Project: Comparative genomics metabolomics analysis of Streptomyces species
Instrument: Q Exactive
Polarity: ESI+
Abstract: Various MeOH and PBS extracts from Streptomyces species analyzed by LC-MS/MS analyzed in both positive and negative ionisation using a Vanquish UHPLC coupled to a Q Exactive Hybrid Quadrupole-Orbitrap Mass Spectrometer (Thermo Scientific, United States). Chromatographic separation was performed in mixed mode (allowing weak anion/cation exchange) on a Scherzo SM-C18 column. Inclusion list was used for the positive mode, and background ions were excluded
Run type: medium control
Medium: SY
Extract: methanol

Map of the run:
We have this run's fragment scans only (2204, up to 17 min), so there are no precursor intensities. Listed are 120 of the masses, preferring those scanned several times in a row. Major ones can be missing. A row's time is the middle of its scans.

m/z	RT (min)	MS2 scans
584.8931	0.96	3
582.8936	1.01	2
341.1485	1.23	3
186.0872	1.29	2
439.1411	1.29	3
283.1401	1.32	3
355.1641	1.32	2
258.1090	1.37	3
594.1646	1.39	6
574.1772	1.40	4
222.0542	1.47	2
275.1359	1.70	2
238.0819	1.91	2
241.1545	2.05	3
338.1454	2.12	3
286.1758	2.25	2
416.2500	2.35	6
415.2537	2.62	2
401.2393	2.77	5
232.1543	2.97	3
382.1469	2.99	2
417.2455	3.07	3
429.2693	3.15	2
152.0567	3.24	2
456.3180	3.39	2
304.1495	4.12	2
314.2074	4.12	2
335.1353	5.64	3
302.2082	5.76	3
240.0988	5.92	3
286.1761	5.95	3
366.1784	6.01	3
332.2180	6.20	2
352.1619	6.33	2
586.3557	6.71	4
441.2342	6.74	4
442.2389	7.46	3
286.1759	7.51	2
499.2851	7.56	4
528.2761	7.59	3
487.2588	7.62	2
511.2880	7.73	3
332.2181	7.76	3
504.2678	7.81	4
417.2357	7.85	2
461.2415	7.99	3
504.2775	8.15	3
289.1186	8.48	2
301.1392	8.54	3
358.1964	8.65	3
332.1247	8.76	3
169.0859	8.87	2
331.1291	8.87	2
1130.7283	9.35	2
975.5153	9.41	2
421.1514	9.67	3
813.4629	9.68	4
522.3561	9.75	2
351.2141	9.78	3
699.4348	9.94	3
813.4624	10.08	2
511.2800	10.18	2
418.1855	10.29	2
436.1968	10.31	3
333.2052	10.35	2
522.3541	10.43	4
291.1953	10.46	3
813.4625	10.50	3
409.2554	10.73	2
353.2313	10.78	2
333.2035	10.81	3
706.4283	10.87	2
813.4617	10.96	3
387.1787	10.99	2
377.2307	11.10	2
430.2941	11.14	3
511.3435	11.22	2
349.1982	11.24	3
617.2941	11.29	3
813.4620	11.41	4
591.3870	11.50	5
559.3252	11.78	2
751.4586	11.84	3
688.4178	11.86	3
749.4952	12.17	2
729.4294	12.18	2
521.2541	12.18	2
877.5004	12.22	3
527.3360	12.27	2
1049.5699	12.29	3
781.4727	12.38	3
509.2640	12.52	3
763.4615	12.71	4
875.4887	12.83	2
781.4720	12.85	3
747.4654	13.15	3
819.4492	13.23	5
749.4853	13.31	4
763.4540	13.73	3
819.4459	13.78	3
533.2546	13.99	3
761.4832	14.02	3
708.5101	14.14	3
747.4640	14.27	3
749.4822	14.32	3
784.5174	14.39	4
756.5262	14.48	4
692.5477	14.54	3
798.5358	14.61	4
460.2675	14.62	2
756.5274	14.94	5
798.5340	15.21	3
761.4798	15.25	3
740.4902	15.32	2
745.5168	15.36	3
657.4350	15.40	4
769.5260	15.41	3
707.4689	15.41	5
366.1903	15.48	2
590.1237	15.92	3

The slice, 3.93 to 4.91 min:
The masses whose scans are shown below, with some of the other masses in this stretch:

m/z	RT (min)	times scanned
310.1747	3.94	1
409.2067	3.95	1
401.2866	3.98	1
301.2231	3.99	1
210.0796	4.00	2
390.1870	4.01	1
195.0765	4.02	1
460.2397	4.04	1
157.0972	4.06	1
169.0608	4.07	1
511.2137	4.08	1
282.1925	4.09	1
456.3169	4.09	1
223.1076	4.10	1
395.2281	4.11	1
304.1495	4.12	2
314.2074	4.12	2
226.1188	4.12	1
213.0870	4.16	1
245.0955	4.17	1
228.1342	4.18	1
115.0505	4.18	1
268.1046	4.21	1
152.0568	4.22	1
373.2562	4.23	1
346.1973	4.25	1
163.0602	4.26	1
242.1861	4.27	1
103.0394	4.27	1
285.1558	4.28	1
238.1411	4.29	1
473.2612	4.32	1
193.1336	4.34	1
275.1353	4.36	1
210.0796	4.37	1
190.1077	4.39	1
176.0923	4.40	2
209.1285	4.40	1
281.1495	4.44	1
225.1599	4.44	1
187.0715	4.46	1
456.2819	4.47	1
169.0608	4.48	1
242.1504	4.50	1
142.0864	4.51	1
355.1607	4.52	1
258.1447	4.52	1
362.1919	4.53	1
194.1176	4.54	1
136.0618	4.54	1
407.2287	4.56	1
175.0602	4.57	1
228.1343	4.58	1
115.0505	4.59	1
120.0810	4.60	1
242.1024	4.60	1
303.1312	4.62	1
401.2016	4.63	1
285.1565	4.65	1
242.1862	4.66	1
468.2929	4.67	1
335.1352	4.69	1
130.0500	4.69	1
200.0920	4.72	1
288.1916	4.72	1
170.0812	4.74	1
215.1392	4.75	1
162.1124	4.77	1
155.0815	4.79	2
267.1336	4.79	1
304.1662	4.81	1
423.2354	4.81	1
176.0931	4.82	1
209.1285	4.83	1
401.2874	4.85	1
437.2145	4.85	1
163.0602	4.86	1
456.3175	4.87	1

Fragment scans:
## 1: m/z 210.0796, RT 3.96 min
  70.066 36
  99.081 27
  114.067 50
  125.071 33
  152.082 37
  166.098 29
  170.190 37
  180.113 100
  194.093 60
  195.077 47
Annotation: Best ion formula, uncertain: C7H16NO4S+. This scan alone may not settle the call. Some main peaks are unassigned, so the spectrum may be mixed.

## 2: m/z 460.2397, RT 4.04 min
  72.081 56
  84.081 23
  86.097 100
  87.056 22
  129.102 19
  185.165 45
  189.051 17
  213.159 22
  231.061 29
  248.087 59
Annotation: Likely formula C19H33N5O8 ([M+H]+, ion C19H34N5O8+). Estimated probability 0.98. Likely class: Polypeptides.
Chance of each structure for C19H33N5O8 [M+H]+:
CCC(C)C(NC(=O)C(N)C(C)C)C(=O)NC(CC(N)=O)C(=O)NC(CC(=O)O)C(=O)O (in silico) 15%
CC(C)CC(NC(=O)C(N)C(C)C)C(=O)NC(CC(N)=O)C(=O)NC(CC(=O)O)C(=O)O (in silico) 3%
none of these 82%
Fragment ions:
72.081 C4H10N+
84.081 C5H10N+
86.097 C5H12N+
87.056 C3H7N2O+
129.102 C6H13N2O+
185.165 C10H21N2O+
189.051 C6H9N2O5+
213.159 C11H21N2O2+
231.061 C8H11N2O6+
248.087 C8H14N3O6+

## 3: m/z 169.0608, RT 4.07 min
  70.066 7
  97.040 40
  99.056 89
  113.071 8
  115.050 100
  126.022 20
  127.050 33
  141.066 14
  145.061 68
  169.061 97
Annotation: The ion is C7H9N2O3+. Estimated probability 1.00.
Fragment ions:
70.066 C4H8N+
97.040 C4H5N2O+
99.056 C4H7N2O+
113.071 C5H9N2O+
115.050 C4H7N2O2+
127.050 C5H7N2O2+
141.066 C6H9N2O2+
169.061 C7H9N2O3+ precursor

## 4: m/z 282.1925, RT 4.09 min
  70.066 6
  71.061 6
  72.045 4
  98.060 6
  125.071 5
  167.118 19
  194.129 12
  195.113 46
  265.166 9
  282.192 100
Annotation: Likely formula C13H23N5O2 ([M+H]+, ion C13H24N5O2+). Estimated probability 0.91. Likely class: Carboxylic acids and derivatives.
Fragment ions:
70.066 C4H8N+
71.061 C3H7N2+
72.045 C3H6NO+
98.060 C5H8NO+
125.071 C6H9N2O+
167.118 C9H15N2O+
194.129 C10H16N3O+
195.113 C10H15N2O2+
265.166 C13H21N4O2+
282.192 C13H24N5O2+ precursor

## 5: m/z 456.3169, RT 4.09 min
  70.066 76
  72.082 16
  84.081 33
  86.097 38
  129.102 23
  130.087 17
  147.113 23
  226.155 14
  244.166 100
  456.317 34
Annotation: Likely formula C22H41N5O5 ([M+H]+, ion C22H42N5O5+). Estimated probability 0.99. Likely class: Polypeptides.
Chance of each structure for C22H41N5O5 [M+H]+:
CC(C)CC(N)C(=O)NC(C(=O)N1CCCC1C(=O)NC(CCCCN)C(=O)O)C(C)C (in silico) 4%
CCC(C)C(NC(=O)C(N)C(C)C)C(=O)N1CCCC1C(=O)NC(CCCCN)C(=O)O (in silico) 3%
CC(C)CC(NC(=O)C(N)C(C)C)C(=O)N1CCCC1C(=O)NC(CCCCN)C(=O)O (in silico) 3%
none of these 90%
Fragment ions:
70.066 C4H8N+
72.082 C4H10N+
84.081 C5H10N+
86.097 C5H12N+
129.102 C6H13N2O+
130.087 C6H12NO2+
147.113 C6H15N2O2+
226.155 C11H20N3O2+
244.166 C11H22N3O3+
456.317 C22H42N5O5+ precursor

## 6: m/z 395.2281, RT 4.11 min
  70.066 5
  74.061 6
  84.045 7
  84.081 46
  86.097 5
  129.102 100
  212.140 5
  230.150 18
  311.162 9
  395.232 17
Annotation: [M+H]+ of C19H30N4O5; a weak lead is Lys-Thr-Phe, CC(O)C(NC(=O)C(N)CCCCN)C(=O)NC(Cc1ccccc1)C(=O)O or something close to it. Estimated probability 0.52. Likely class: Polypeptides.
Chance of each structure for C19H30N4O5 [M+H]+:
Lys-Thr-Phe, CC(O)C(NC(=O)C(N)CCCCN)C(=O)NC(Cc1ccccc1)C(=O)O 32%
none of these 68%
Fragment ions:
70.066 C4H8N+
74.061 C3H8NO+
84.045 C4H6NO+
84.081 C5H10N+
86.097 C5H12N+
129.102 C6H13N2O+
212.140 C10H18N3O2+
230.150 C10H20N3O3+
311.162 C15H23N2O5+
395.232 C19H31N4O5+ precursor

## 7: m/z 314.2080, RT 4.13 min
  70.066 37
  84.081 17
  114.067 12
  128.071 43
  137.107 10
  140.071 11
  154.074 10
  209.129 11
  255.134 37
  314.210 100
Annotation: Likely formula C15H28N3O4 ([M]+, ion C15H28N3O4+). Estimated probability 0.77.
Chance of each structure for C15H28N3O4 [M]+:
CC(C)C(NC(=O)C1CCCN1C(=O)C[N+](C)(C)C)C(=O)O (in silico) 12%
none of these 88%
Fragment ions:
70.066 C4H8N+
84.081 C5H10N+
114.067 C4H8N3O+
128.071 C6H10NO2+
137.107 C8H13N2+
140.071 C7H10NO2+
154.074 C7H10N2O2+•
209.129 C11H17N2O2+
255.134 C12H19N2O4+
314.210 C15H28N3O4+ precursor

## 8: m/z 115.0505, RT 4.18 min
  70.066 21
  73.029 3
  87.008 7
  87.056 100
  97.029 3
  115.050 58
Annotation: Likely formula C4H6N2O2 ([M+H]+, ion C4H7N2O2+). Estimated probability 0.93.
Chance of each structure for C4H6N2O2 [M+H]+:
Dioxy-creatinine, CN1CC(O)=NC1=O 19%
3-amino-1H-pyrrole-2,5-diol, Nc1cc(O)[nH]c1O 8%
4-methyl-4H-imidazole-2,5-diol, CC1NC(=O)NC1=O 4%
2,5-Diketopiperazine, OC1=NCC(O)=NC1 3%
2-amino-5-methyl-1,3-oxazol-4-ol, Cc1oc(N)nc1O 3%
none of these 63%
Fragment ions:
87.056 C3H7N2O+
115.050 C4H7N2O2+ precursor

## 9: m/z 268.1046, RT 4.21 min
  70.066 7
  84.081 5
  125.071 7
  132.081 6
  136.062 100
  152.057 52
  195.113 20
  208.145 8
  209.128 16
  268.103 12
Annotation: Likely formula C10H13N5O4 ([M+H]+, ion C10H14N5O4+). Estimated probability 0.91.
Fragment ions:
70.066 C4H8N+
84.081 C5H10N+
125.071 C6H9N2O+
136.062 C5H6N5+
152.057 C5H6N5O+
268.103 C10H14N5O4+ precursor

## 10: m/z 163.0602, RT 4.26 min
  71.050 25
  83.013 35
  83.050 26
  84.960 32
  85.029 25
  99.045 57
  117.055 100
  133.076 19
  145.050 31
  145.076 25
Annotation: The ion is C6H11O5+. Estimated probability 1.00.
Fragment ions:
71.050 C4H7O+
83.013 C4H3O2+
83.050 C5H7O+
85.029 C4H5O2+
99.045 C5H7O2+
117.055 C5H9O3+
145.050 C6H9O4+

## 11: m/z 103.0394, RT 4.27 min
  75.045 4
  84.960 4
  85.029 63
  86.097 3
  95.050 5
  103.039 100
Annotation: Likely formula C4H6O3 ([M+H]+, ion C4H7O3+). Estimated probability 0.97.
Chance of each structure for C4H6O3 [M+H]+:
Acetoacetic acid, CC(=O)CC(=O)O 10%
3-hydroxyoxolan-2-one, O=C1OCCC1O 7%
O=C1CC(O)CO1 5%
2-Oxobutyric acid, CCC(=O)C(=O)O 4%
none of these 74%
Fragment ions:
75.045 C3H7O2+
85.029 C4H5O2+
103.039 C4H7O3+ precursor

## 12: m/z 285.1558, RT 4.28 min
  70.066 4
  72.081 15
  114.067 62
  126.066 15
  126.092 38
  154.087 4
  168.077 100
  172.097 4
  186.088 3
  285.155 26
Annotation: Likely formula C12H20N4O4 ([M+H]+, ion C12H21N4O4+). Estimated probability 0.77. Likely class: Carboxylic acids and derivatives.
Fragment ions:
72.081 C4H10N+
114.067 C4H8N3O+
126.066 C5H8N3O+
126.092 C7H12NO+
168.077 C7H10N3O2+
172.097 C8H14NO3+
285.155 C12H21N4O4+ precursor

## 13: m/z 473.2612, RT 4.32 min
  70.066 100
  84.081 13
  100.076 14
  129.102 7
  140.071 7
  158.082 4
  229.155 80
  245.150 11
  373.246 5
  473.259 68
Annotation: By mass alone: 140.071 C7H10NO2+, 129.102 C6H13N2O+, 100.076 C5H10NO+, 84.081 C5H10N+, 70.066 C4H8N+. Often a marker: 70.066 (proline immonium); isomers are possible.

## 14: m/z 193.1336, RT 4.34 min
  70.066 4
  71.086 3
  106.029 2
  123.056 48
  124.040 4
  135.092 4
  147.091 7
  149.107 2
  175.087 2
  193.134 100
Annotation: The ion is C11H17N2O+. Estimated probability 0.99. Likely class: Pyridines and derivatives.
Fragment ions:
70.066 C4H8N+
71.086 C5H11+
106.029 C6H4NO+
123.056 C6H7N2O+
135.092 C8H11N2+
147.091 C9H11N2+
149.107 C9H13N2+
193.134 C11H17N2O+ precursor

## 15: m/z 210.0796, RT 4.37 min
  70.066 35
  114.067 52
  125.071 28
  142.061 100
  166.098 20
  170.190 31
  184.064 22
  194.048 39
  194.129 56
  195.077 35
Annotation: Best ion formula, uncertain: C7H16NO4S+.

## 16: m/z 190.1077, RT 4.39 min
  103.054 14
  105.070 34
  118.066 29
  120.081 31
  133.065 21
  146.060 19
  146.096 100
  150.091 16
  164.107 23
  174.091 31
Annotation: Best ion formula, uncertain: C8H16NO4+. Some main peaks are unassigned, so the spectrum may be mixed.

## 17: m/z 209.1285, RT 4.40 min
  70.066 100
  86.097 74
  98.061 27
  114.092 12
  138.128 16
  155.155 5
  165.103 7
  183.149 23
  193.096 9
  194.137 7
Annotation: The ion is C11H17N2O2+. Estimated probability 0.99. Likely class: Carboxylic acids and derivatives.
Fragment ions:
70.066 C4H8N+
86.097 C5H12N+
98.061 C5H8NO+
114.092 C6H12NO+
138.128 C9H16N+
165.103 C9H13N2O+

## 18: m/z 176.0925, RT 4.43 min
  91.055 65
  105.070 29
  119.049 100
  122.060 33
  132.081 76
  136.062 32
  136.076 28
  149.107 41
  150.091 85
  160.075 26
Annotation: Likely formula C7H13NO4 ([M+H]+, ion C7H14NO4+). Some main peaks are unassigned, so the spectrum may be mixed.

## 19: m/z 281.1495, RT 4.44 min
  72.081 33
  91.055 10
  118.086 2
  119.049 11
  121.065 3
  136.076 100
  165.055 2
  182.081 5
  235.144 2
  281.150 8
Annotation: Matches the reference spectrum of Tyrosyl-Valine. Formula C14H20N2O4, ion [M+H]+, structure CC(C)C(NC(=O)C(N)Cc1ccc(O)cc1)C(=O)O. Class: Carboxylic acids and derivatives.
Fragment ions:
72.081 C4H10N+ valine immonium
91.055 C7H7+ benzyl/tropylium
118.086 C5H12NO2+ (piece *NC(C(=O)O)C(C)C)
119.049 C8H7O+
121.065 C8H9O+
136.076 C8H10NO+ tyrosine immonium
165.055 C9H9O3+
182.081 C9H12NO3+
235.144 C13H19N2O2+
281.150 C14H21N2O4+ precursor

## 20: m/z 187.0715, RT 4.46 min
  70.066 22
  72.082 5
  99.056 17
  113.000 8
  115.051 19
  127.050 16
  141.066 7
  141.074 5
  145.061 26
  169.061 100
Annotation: Likely formula C7H10N2O4 ([M+H]+, ion C7H11N2O4+). Estimated probability 0.90.
Fragment ions:
70.066 C4H8N+
72.082 C4H10N+
99.056 C4H7N2O+
115.051 C4H7N2O2+
127.050 C5H7N2O2+
141.066 C6H9N2O2+
145.061 C5H9N2O3+
169.061 C7H9N2O3+

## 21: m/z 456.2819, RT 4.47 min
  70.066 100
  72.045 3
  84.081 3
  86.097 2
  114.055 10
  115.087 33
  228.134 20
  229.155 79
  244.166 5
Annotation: The ion is C21H38N5O6+. Estimated probability 0.94. Likely class: Polypeptides.
Fragment ions:
70.066 C4H8N+
114.055 C5H8NO2+
115.087 C5H11N2O+
228.134 C10H18N3O3+
229.155 C11H21N2O3+
244.166 C11H22N3O3+

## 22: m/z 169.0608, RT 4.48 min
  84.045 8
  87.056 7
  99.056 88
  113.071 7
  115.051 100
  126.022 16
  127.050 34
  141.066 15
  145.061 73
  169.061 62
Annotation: Comes out with scan 20, and the two masses fit one molecule, C7H10N2O4, as [M+H]+ there and [M+H-H2O]+ here. The ion is then C7H9N2O3+.
Fragment ions:
84.045 C4H6NO+
87.056 C3H7N2O+
99.056 C4H7N2O+
113.071 C5H9N2O+
115.051 C4H7N2O2+
127.050 C5H7N2O2+
141.066 C6H9N2O2+
169.061 C7H9N2O3+ precursor

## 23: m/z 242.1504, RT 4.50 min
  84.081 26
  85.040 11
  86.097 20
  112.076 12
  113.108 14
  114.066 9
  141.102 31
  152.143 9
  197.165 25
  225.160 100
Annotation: Neutral losses: C5H7NO3 to 113.108. By mass alone: 152.143 C10H18N+, 141.102 C7H13N2O+, 114.066 C4H8N3O+, 113.108 C6H13N2+, 112.076 C6H10NO+, 86.097 C5H12N+, 85.040 C3H5N2O+, 84.081 C5H10N+. Often a marker: 86.097 (leucine or isoleucine immonium), 84.081 (lysine or pipecolate immonium); isomers are possible.

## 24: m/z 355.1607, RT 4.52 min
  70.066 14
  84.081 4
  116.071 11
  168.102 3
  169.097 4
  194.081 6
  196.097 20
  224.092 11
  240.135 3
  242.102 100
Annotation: Best ion formula, uncertain: C15H23N4O6+. Estimated probability 0.58.
Fragment ions:
70.066 C4H8N+
116.071 C5H10NO2+
169.097 C8H13N2O2+
194.081 C10H12NO3+
196.097 C10H14NO3+
224.092 C11H14NO4+
242.102 C11H16NO5+

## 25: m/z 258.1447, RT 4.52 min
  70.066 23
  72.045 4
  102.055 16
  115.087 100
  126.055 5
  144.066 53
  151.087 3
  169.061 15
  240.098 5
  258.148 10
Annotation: The ion is C11H20N3O4+. Estimated probability 0.96. Likely class: Carboxylic acids and derivatives.
Fragment ions:
70.066 C4H8N+
72.045 C3H6NO+
102.055 C4H8NO2+
115.087 C5H11N2O+
126.055 C6H8NO2+
144.066 C6H10NO3+
169.061 C7H9N2O3+
258.148 C11H20N3O4+ precursor

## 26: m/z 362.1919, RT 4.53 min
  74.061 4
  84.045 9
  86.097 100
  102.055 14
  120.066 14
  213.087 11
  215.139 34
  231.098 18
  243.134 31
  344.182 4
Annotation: Likely formula C15H27N3O7 ([M+H]+, ion C15H28N3O7+). Estimated probability 0.99. Likely class: Polypeptides.
Chance of each structure for C15H27N3O7 [M+H]+:
Ile-Glu-Thr, CCC(C)C(N)C(=O)NC(CCC(=O)O)C(=O)NC(C(=O)O)C(C)O 25%
Leu-Glu-Thr, CC(C)CC(N)C(=O)NC(CCC(=O)O)C(=O)NC(C(=O)O)C(C)O 5%
none of these 70%
Fragment ions:
84.045 C4H6NO+
86.097 C5H12N+
102.055 C4H8NO2+
120.066 C4H10NO3+
213.087 C9H13N2O4+
215.139 C10H19N2O3+
231.098 C9H15N2O5+
243.134 C11H19N2O4+
344.182 C15H26N3O6+

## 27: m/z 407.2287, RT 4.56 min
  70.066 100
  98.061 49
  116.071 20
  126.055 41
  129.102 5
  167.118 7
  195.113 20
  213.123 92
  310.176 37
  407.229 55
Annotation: Likely formula C20H30N4O5 ([M+H]+, ion C20H31N4O5+). Estimated probability 0.97.
Chance of each structure for C20H30N4O5 [M+H]+:
O=C(O)C1CCCN1C(=O)C1CCCN1C(=O)C1CCCN1C(=O)C1CCCN1 (in silico) 22%
O=C(OC(=O)C1CCCN1C(=O)C1CCCN1)C1CCCN1C(=O)C1CCCN1 4%
none of these 74%
Fragment ions:
70.066 C4H8N+
98.061 C5H8NO+
116.071 C5H10NO2+
126.055 C6H8NO2+
129.102 C6H13N2O+
167.118 C9H15N2O+
195.113 C10H15N2O2+
213.123 C10H17N2O3+
310.176 C15H24N3O4+
407.229 C20H31N4O5+ precursor

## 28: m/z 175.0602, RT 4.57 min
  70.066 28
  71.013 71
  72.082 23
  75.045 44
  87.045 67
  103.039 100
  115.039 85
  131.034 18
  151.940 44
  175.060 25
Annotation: Neutral losses: C2H4O2 to 115.039. By mass alone: 131.034 C5H7O4+, 115.039 C5H7O3+, 103.039 C4H7O3+, 87.045 C4H7O2+, 75.045 C3H7O2+, 71.013 C3H3O2+, 70.066 C4H8N+. Often a marker: 70.066 (proline immonium); isomers are possible.

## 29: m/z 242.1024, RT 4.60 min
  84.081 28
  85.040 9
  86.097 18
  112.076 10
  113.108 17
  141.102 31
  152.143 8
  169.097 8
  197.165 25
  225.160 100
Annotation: By mass alone: 112.076 C6H10NO+, 86.097 C5H12N+, 85.040 C3H5N2O+, 84.081 C5H10N+. Often a marker: 86.097 (leucine or isoleucine immonium), 84.081 (lysine or pipecolate immonium); isomers are possible.

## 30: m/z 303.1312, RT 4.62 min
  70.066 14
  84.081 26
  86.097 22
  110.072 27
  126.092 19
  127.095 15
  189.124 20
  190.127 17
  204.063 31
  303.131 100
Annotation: [M+Na]+ of C14H20N2O4: Tyrosyl-Valine, CC(C)C(NC(=O)C(N)Cc1ccc(O)cc1)C(=O)O, or an isomer much like it. Estimated probability 0.90. Likely class: Carboxylic acids and derivatives. This ion alone may not settle the call.
Fragment ions:
70.066 C4H8N+
84.081 C5H10N+
86.097 C5H12N+
126.092 C7H12NO+
189.124 C8H17N2O3+
204.063 C9H11NNaO3+
303.131 C14H20N2NaO4+ precursor

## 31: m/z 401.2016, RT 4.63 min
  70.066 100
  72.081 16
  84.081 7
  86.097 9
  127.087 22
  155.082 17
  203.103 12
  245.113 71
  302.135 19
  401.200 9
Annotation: Likely formula C17H28N4O7 ([M+H]+, ion C17H29N4O7+). Estimated probability 0.97. Likely class: Polypeptides.
Chance of each structure for C17H28N4O7 [M+H]+:
CC(C)C(N)C(=O)NCC(=O)N1CCCC1C(=O)NC(CCC(=O)O)C(=O)O (in silico) 17%
none of these 83%
Fragment ions:
70.066 C4H8N+
72.081 C4H10N+
84.081 C5H10N+
86.097 C5H12N+
127.087 C6H11N2O+
155.082 C7H11N2O2+
203.103 C8H15N2O4+
245.113 C10H17N2O5+
302.135 C12H20N3O6+
401.200 C17H29N4O7+ precursor

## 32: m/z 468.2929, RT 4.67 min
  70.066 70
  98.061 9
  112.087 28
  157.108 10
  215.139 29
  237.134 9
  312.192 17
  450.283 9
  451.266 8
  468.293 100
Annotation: Likely formula C21H37N7O5 ([M+H]+, ion C21H38N7O5+). Estimated probability 0.98. Likely class: Polypeptides.
Chance of each structure for C21H37N7O5 [M+H]+:
CC(C)C(NC(=O)C1CCCN1C(=O)C1CCCN1C(=O)C(N)CCCNC(=N)N)C(=O)O (in silico) 21%
none of these 79%
Fragment ions:
70.066 C4H8N+
98.061 C5H8NO+
112.087 C5H10N3+
157.108 C6H13N4O+
215.139 C10H19N2O3+
237.134 C11H17N4O2+
312.192 C15H26N3O4+
450.283 C21H36N7O4+
451.266 C21H35N6O5+
468.293 C21H38N7O5+ precursor

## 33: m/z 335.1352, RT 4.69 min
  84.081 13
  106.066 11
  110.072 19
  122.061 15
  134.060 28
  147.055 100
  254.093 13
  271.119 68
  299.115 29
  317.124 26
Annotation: Likely formula C15H18N4O5 ([M+H]+, ion C15H19N4O5+). Estimated probability 0.73. Likely class: Carboxylic acids and derivatives.
Chance of each structure for C15H18N4O5 [M+H]+:
O=Cc1ccc(CO)n1CCC(=O)NC(Cc1cnc[nH]1)C(=O)O (in silico) 12%
Cc1ncc(CC(=O)NC(Cc2cnc[nH]2)C(=O)O)c(CO)c1O (in silico) 5%
none of these 83%
Fragment ions:
84.081 C5H10N+
106.066 C7H8N+
110.072 C5H8N3+
122.061 C7H8NO+
134.060 C8H8NO+
147.055 C8H7N2O+
254.093 C14H12N3O2+
271.119 C14H15N4O2+
299.115 C15H15N4O3+
317.124 C15H17N4O4+

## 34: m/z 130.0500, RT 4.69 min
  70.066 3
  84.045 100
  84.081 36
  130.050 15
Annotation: Likely formula C5H7NO3 ([M+H]+, ion C5H8NO3+). Estimated probability 0.90.
Chance of each structure for C5H7NO3 [M+H]+:
Pyroglutamic acid, O=C1CCC(C(=O)O)N1 30%
none of these 70%
Fragment ions:
84.045 C4H6NO+
130.050 C5H8NO3+ precursor

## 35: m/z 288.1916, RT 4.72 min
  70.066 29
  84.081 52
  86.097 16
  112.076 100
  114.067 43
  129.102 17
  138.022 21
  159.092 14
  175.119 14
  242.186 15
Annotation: Likely formula C13H25N3O4 ([M+H]+, ion C13H26N3O4+). Estimated probability 0.96. Likely class: Carboxylic acids and derivatives.
Fragment ions:
70.066 C4H8N+
84.081 C5H10N+
86.097 C5H12N+
112.076 C6H10NO+
114.067 C4H8N3O+
129.102 C6H13N2O+
159.092 C10H11N2+
242.186 C12H24N3O2+

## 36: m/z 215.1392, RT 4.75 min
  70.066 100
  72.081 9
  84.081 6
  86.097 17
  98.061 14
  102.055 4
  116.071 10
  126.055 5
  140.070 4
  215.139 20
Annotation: Formula C10H18N2O3, ion [M+H]+. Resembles H-Pro-Val-OH (C1CCC(C(=O)NC(C(=O)O)C(C)C)N1) but not peak for peak; possibly an isomer. (Organic acids and derivatives / Carboxylic acids and derivatives).
Fragment ions:
70.066 C4H8N+
72.081 C4H10N+
84.081 C5H10N+
86.097 C5H12N+
116.071 C5H10NO2+
215.139 C10H19N2O3+ precursor

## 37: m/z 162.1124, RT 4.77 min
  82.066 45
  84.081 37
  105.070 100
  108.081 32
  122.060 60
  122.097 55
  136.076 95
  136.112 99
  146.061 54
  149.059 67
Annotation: Best ion formula, uncertain: C7H16NO3+. Some main peaks are unassigned, so the spectrum may be mixed.

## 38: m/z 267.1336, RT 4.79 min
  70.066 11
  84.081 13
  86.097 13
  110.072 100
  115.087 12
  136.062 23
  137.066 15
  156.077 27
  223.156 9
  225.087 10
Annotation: By mass alone: 136.062 C5H6N5+, 115.087 C5H11N2O+, 110.072 C5H8N3+, 86.097 C5H12N+, 84.081 C5H10N+, 70.066 C4H8N+. Often a marker: 136.062 (protonated adenine), 110.072 (histidine immonium); isomers are possible.

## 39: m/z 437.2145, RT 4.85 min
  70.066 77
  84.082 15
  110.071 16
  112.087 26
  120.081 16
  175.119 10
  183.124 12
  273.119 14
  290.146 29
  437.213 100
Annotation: Likely formula C19H28N6O6 ([M+H]+, ion C19H29N6O6+). Estimated probability 0.98. Likely class: Polypeptides.
Chance of each structure for C19H28N6O6 [M+H]+:
Arg-Asp-Phe, NC(N)=NCCCC(N)C(=O)NC(CC(=O)O)C(=O)NC(Cc1ccccc1)C(=O)O 56%
none of these 44%
Fragment ions:
70.066 C4H8N+
84.082 C5H10N+
110.071 C5H8N3+
112.087 C5H10N3+
120.081 C8H10N+
175.119 C6H15N4O2+
183.124 C8H15N4O+
273.119 C10H17N4O5+
290.146 C10H20N5O5+
437.213 C19H29N6O6+ precursor

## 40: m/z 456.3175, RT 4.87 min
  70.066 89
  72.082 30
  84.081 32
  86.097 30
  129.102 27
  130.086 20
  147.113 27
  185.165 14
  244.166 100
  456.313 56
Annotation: Ranked ion formulas (unconfirmed): C22H42N5O5+, score 0.31. By mass alone: 147.113 C6H15N2O2+, 130.086 C6H12NO2+, 129.102 C6H13N2O+, 86.097 C5H12N+, 84.081 C5H10N+, 72.082 C4H10N+, 70.066 C4H8N+. Often a marker: 86.097 (leucine or isoleucine immonium), 84.081 (lysine or pipecolate immonium), 70.066 (proline immonium); isomers are possible.

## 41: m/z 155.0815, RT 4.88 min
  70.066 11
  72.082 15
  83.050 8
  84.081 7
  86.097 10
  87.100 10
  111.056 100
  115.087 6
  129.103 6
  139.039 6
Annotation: Likely formula C7H10N2O2 ([M+H]+, ion C7H11N2O2+). Estimated probability 0.84.
Chance of each structure for C7H10N2O2 [M+H]+:
2-(3-methylpyrazin-2-yl)oxyethanol, Cc1nccnc1OCCO 17%
Cc1cncc(OCCO)n1 (in silico) 5%
2-(2-methylpyrimidin-5-yl)oxyethanol, Cc1ncc(OCCO)cn1 4%
none of these 74%
Fragment ions:
70.066 C4H8N+
72.082 C4H10N+
83.050 C5H7O+
84.081 C5H10N+
111.056 C5H7N2O+

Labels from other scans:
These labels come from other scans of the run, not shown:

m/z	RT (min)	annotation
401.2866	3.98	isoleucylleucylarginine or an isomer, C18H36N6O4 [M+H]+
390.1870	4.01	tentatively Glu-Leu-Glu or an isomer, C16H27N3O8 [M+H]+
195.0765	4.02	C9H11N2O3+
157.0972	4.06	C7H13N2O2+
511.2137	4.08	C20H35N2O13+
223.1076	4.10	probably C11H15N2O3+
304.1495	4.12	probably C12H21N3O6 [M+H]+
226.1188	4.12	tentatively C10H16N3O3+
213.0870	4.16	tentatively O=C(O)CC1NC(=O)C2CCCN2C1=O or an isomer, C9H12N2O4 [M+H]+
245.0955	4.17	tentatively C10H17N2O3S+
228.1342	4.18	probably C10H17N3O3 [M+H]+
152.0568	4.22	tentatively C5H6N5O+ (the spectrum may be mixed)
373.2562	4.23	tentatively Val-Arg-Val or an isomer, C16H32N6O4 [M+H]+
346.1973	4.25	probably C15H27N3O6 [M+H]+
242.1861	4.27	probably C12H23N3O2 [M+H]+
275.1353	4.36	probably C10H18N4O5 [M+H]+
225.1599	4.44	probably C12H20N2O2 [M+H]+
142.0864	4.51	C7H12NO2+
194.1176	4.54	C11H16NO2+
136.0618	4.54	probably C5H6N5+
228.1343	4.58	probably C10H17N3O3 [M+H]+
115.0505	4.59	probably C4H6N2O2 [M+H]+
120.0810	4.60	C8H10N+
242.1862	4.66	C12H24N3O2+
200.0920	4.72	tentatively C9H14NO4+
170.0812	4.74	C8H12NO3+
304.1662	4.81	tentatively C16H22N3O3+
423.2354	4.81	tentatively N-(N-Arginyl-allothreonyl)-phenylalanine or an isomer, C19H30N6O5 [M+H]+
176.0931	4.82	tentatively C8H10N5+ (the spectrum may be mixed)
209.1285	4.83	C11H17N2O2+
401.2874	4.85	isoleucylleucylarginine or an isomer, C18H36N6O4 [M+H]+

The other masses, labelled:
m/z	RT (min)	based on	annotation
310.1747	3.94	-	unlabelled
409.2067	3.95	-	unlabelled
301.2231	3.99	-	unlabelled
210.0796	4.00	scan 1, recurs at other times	tentatively C7H16NO4S+ (the spectrum may be mixed) (perhaps background, or a peak's tail)
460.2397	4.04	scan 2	probably C19H33N5O8 [M+H]+
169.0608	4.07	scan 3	C7H9N2O3+
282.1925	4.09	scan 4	probably C13H23N5O2 [M+H]+
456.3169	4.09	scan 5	probably C22H41N5O5 [M+H]+
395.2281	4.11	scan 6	tentatively Lys-Thr-Phe or an isomer, C19H30N4O5 [M+H]+
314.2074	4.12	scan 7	probably C15H28N3O4 [M]+
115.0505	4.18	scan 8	probably C4H6N2O2 [M+H]+
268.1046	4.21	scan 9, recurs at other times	probably C10H13N5O4 [M+H]+ (perhaps background, or a peak's tail)
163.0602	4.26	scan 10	C6H11O5+
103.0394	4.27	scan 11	probably C4H6O3 [M+H]+
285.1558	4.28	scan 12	probably C12H20N4O4 [M+H]+
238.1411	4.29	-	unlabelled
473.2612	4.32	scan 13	unlabelled
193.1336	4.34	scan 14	C11H17N2O+
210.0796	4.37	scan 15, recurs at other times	tentatively C7H16NO4S+ (perhaps background, or a peak's tail)
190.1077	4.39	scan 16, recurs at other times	tentatively C8H16NO4+ (the spectrum may be mixed) (perhaps background, or a peak's tail)
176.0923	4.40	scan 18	probably C7H13NO4 [M+H]+ (the spectrum may be mixed)
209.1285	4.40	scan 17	C11H17N2O2+
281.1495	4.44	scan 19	putatively Tyrosyl-Valine, C14H20N2O4 [M+H]+
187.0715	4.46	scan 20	probably C7H10N2O4 [M+H]+
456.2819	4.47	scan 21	C21H38N5O6+
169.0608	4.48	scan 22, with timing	probably [M+H-H2O]+ of the molecule that gives 187.0715 (C7H10N2O4)
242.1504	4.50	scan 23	unlabelled
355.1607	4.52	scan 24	tentatively C15H23N4O6+
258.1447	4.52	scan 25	C11H20N3O4+
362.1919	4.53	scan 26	probably C15H27N3O7 [M+H]+
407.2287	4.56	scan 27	probably C20H30N4O5 [M+H]+
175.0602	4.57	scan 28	unlabelled
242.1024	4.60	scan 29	unlabelled
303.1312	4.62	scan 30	likely Tyrosyl-Valine or an isomer, C14H20N2O4 [M+Na]+
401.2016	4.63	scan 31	probably C17H28N4O7 [M+H]+
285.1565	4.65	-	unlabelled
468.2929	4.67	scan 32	probably C21H37N7O5 [M+H]+
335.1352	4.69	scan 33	probably C15H18N4O5 [M+H]+
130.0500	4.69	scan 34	probably C5H7NO3 [M+H]+
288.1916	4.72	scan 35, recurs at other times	probably C13H25N3O4 [M+H]+ (perhaps background, or a peak's tail)
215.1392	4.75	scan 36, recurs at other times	tentatively H-Pro-Val-OH or an isomer, C10H18N2O3 [M+H]+ (perhaps background, or a peak's tail)
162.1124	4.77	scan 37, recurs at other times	tentatively C7H16NO3+ (the spectrum may be mixed) (perhaps background, or a peak's tail)
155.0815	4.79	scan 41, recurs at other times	probably C7H10N2O2 [M+H]+ (perhaps background, or a peak's tail)
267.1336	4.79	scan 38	unlabelled
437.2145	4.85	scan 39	probably C19H28N6O6 [M+H]+
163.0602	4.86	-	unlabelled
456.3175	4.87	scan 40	unlabelled

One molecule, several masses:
- At 4.46 min, 2 masses probably come from one molecule, C7H10N2O4: 187.0715 [M+H]+ and 169.0608 [M+H-H2O]+.